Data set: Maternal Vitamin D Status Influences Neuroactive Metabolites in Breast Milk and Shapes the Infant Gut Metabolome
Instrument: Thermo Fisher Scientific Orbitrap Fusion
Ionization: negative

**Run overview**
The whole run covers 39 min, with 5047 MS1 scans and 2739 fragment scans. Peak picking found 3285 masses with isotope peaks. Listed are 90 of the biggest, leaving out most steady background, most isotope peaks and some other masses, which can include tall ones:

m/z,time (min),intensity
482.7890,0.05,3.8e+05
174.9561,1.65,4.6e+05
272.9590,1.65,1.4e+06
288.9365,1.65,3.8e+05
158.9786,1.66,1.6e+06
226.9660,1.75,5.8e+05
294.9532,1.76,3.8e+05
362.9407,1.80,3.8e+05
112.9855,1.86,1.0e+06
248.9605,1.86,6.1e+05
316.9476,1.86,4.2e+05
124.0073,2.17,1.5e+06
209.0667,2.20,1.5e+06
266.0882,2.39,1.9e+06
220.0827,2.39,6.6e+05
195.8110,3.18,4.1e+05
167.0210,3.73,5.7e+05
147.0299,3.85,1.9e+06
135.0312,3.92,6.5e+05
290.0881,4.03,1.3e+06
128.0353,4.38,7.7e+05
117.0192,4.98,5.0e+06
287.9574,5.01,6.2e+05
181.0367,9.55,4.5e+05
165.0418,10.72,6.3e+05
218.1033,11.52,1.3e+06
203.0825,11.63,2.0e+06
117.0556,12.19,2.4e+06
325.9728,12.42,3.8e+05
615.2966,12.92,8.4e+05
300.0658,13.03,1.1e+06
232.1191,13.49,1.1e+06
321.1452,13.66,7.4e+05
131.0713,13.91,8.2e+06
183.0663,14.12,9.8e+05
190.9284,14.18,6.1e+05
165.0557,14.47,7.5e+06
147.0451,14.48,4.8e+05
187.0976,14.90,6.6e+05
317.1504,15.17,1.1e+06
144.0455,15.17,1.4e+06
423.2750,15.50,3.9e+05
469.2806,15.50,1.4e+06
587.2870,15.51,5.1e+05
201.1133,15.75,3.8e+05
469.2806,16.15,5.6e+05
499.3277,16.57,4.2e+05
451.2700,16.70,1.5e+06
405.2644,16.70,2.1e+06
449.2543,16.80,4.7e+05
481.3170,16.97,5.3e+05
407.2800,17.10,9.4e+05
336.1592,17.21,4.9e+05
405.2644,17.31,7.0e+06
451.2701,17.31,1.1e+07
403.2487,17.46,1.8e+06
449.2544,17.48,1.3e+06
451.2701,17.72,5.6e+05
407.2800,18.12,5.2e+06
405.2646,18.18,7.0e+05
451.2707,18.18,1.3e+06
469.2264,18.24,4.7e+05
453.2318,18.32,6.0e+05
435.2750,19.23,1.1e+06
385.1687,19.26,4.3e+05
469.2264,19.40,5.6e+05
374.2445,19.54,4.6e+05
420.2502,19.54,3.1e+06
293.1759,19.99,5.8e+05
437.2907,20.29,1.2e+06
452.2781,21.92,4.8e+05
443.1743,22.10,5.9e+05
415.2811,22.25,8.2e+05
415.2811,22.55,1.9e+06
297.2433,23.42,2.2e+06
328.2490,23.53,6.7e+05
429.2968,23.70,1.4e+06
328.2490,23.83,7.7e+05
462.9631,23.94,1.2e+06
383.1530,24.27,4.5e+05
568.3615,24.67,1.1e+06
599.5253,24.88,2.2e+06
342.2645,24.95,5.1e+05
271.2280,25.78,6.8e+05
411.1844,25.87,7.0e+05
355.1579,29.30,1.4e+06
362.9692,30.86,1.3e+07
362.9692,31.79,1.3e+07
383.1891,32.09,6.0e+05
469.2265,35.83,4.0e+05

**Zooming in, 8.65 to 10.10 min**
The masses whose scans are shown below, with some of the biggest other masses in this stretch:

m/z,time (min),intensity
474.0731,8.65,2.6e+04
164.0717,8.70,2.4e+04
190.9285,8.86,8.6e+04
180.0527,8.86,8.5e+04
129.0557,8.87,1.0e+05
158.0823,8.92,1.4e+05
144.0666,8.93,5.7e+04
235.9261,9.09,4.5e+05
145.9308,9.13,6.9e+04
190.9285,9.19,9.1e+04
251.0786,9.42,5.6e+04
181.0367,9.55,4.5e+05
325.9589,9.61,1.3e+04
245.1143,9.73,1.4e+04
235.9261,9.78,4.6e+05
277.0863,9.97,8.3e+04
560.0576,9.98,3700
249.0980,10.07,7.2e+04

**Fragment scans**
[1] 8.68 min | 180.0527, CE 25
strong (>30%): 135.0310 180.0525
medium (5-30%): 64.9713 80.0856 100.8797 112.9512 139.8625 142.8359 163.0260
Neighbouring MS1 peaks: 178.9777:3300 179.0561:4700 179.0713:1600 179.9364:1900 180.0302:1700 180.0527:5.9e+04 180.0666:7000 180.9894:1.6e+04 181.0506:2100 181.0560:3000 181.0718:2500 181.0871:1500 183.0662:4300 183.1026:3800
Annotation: Losses from the precursor: NH3 to 163.0260, CH3NO to 135.0310. Best ion formula, uncertain: C6H6N5O2-. Confidence 0.77.
Ranked candidates for C6H7N5O2 [M-H]-:
- NC1=NC(=O)C2NC=NC2C(=O)N1, p=0.20
- 2-amino-6-oxo-3,7-dihydro-1H-purine-2-carbaldehyde, NC1(C=O)NC(=O)c2[nH]cnc2N1, p=0.08
- 2-amino-6-oxo-2,7-dihydro-1H-purine-3-carbaldehyde, NC1NC(=O)c2[nH]cnc2N1C=O, p=0.06
- 2-amino-8-(hydroxymethyl)-1,7-dihydropurin-6-one, Nc1nc2nc(CO)[nH]c2c(=O)[nH]1, p=0.05
- other, p=0.61

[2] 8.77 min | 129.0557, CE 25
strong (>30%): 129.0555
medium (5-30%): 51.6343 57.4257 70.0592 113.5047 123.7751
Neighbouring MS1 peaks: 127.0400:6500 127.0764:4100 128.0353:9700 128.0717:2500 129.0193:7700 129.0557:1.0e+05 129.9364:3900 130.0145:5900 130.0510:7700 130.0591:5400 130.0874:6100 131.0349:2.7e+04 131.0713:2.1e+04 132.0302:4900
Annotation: Composition C6H9O3-; not identified further. A better scan would help confirm this. Much of the strong signal is not assigned to this ion.

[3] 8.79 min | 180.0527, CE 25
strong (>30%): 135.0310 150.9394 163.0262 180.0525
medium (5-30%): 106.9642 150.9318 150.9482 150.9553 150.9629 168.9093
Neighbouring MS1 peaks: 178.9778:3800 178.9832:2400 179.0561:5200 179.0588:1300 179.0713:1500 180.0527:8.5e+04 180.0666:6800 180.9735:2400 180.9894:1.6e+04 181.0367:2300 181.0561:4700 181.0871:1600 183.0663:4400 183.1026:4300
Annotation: Losses from the precursor: NH3 to 163.0262, CH3NO to 135.0310. Best ion formula, uncertain: C6H6N5O2-.

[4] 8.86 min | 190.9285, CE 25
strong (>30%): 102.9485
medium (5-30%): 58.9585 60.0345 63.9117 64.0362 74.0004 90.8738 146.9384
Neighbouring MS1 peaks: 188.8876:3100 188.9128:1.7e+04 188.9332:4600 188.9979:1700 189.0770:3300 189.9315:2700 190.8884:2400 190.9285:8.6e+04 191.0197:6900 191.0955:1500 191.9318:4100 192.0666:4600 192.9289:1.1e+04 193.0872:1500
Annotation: Likely inorganic or metal-containing ion. Confidence 0.80.

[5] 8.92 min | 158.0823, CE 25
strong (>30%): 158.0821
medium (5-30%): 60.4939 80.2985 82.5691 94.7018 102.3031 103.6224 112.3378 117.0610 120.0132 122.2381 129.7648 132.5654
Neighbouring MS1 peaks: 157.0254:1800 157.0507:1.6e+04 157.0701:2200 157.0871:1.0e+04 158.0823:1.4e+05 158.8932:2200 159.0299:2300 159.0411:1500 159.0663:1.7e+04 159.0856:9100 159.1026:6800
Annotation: Best ion formula, uncertain: C7H12NO3-. A better scan would help confirm this. Much of the strong signal is not assigned to this ion.

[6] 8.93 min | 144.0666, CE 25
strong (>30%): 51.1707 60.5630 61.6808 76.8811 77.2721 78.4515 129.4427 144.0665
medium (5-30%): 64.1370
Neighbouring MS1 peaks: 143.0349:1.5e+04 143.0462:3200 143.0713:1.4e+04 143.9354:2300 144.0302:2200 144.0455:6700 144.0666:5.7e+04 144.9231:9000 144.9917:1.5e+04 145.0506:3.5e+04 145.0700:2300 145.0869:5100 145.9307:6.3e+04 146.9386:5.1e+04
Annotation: Composition C6H10NO3-; not identified further. A better scan would help confirm this. Much of the strong signal is not assigned to this ion.

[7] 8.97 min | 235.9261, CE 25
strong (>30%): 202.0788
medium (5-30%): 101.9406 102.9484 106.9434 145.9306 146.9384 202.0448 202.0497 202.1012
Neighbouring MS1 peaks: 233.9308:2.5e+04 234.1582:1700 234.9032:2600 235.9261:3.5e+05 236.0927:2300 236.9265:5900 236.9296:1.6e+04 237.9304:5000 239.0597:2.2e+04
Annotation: Likely inorganic or metal-containing ion. Confidence 0.80.

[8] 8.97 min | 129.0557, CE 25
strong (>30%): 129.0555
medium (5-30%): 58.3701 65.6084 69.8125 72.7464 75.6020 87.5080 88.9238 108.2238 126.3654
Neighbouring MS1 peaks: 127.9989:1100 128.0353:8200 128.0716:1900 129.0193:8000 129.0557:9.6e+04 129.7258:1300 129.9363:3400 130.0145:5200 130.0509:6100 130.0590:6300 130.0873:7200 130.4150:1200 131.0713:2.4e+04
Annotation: Composition C6H9O3-; not identified further. A better scan would help confirm this. Much of the strong signal is not assigned to this ion.

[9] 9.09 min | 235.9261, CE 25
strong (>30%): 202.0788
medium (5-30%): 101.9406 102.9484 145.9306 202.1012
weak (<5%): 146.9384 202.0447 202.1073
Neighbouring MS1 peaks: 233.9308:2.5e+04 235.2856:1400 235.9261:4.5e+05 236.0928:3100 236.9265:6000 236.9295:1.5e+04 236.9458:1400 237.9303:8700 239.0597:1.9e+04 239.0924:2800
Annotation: Likely inorganic or metal-containing ion. Confidence 0.80.

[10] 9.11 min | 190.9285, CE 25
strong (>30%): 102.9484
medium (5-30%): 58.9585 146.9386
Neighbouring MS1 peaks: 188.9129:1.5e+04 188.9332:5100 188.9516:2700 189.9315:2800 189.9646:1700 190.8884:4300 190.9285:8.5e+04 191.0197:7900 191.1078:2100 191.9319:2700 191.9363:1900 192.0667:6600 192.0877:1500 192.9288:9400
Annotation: Likely inorganic or metal-containing ion. Confidence 0.80.

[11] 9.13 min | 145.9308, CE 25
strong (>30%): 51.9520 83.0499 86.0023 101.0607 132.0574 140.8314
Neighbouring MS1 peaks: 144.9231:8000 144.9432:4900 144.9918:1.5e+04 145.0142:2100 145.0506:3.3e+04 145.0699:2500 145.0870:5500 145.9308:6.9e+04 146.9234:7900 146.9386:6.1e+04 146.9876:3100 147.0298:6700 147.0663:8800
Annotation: Likely inorganic or metal-containing ion. A better scan would help confirm this. Confidence 0.78.

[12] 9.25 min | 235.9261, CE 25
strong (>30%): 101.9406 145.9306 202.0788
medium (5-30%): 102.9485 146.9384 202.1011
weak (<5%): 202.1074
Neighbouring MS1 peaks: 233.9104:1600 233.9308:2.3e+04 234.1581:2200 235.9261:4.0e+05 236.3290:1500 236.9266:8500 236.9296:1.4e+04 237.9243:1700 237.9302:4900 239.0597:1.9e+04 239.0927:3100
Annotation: Likely inorganic or metal-containing ion. Confidence 0.80.

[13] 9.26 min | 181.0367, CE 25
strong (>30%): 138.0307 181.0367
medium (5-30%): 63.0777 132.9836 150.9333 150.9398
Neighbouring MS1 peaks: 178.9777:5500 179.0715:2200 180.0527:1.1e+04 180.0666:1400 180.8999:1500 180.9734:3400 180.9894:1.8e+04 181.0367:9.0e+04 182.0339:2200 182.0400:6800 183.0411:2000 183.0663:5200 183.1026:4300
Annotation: Losses from the precursor: HNCO to 138.0307. Ion C6H5N4O3-, likely [M-H]- of C6H6N4O3; structure open.

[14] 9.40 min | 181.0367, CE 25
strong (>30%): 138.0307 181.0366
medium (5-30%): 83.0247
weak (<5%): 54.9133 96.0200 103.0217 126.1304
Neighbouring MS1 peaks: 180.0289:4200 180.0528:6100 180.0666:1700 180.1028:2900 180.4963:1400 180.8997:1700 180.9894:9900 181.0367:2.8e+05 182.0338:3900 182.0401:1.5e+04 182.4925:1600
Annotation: Losses from the precursor: HNCO to 138.0307. [M-H]- of C6H6N4O3; best candidate, uncertain: 1-methyluric acid, Cn1c(=O)[nH]c2[nH]c(=O)[nH]c2c1=O. Confidence 0.58. Likely class: Imidazopyrimidines.
Ranked candidates for C6H6N4O3 [M-H]-:
- 1-methyluric acid, Cn1c(=O)[nH]c2[nH]c(=O)[nH]c2c1=O, p=0.58
- 9-Methyluric acid, Cn1c(=O)[nH]c2c(=O)[nH]c(=O)[nH]c21, p=0.03
- other, p=0.39

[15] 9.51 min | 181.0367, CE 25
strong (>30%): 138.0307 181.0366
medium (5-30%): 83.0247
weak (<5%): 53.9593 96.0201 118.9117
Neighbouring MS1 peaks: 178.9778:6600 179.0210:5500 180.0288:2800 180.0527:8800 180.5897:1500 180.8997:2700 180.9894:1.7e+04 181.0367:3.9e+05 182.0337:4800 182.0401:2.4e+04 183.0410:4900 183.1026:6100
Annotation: Losses from the precursor: HNCO to 138.0307. [M-H]- of C6H6N4O3; best candidate, uncertain: 1-methyluric acid, Cn1c(=O)[nH]c2[nH]c(=O)[nH]c2c1=O. Confidence 0.58. Likely class: Imidazopyrimidines.
Ranked candidates for C6H6N4O3 [M-H]-:
- 1-methyluric acid, Cn1c(=O)[nH]c2[nH]c(=O)[nH]c2c1=O, p=0.58
- 9-Methyluric acid, Cn1c(=O)[nH]c2c(=O)[nH]c(=O)[nH]c21, p=0.03
- other, p=0.39

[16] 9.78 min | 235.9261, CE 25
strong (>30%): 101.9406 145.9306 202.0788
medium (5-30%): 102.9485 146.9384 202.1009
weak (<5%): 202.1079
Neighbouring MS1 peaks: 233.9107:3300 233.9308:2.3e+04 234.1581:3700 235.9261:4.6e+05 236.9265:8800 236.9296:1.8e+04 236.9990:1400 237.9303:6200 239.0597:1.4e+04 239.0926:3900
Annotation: Likely inorganic or metal-containing ion. Confidence 0.80.

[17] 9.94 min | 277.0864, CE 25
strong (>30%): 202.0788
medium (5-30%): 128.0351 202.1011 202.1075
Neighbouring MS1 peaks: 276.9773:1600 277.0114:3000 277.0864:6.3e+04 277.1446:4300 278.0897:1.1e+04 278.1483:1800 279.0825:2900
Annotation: Ranked ion formulas (unconfirmed): C18H13O3- 0.39.

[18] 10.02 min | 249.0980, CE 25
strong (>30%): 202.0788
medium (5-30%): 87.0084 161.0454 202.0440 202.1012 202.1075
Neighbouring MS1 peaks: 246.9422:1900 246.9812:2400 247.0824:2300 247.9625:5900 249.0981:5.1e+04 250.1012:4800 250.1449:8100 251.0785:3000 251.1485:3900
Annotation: No annotation.

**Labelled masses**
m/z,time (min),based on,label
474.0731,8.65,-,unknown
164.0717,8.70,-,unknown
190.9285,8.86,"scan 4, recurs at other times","probably an inorganic or metal-containing ion (perhaps background, or a peak's tail)"
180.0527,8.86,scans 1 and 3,tentatively C6H6N5O2-
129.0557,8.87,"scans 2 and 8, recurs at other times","probably C6H9O3- (the spectrum may be mixed) (perhaps background, or a peak's tail)"
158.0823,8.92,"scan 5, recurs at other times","tentatively C7H12NO3- (the spectrum may be mixed) (perhaps background, or a peak's tail)"
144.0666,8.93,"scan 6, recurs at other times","probably C6H10NO3- (the spectrum may be mixed) (perhaps background, or a peak's tail)"
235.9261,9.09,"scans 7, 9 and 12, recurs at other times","probably an inorganic or metal-containing ion (perhaps background, or a peak's tail)"
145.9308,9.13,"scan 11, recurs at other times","probably an inorganic or metal-containing ion (perhaps background, or a peak's tail)"
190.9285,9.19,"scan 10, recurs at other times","probably an inorganic or metal-containing ion (perhaps background, or a peak's tail)"
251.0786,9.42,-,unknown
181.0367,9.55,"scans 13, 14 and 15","tentatively 1-methyluric acid, C6H6N4O3 [M-H]-"
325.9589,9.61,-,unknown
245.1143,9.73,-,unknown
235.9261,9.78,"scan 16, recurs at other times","probably an inorganic or metal-containing ion (perhaps background, or a peak's tail)"
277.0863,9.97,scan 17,unknown
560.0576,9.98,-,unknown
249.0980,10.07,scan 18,unknown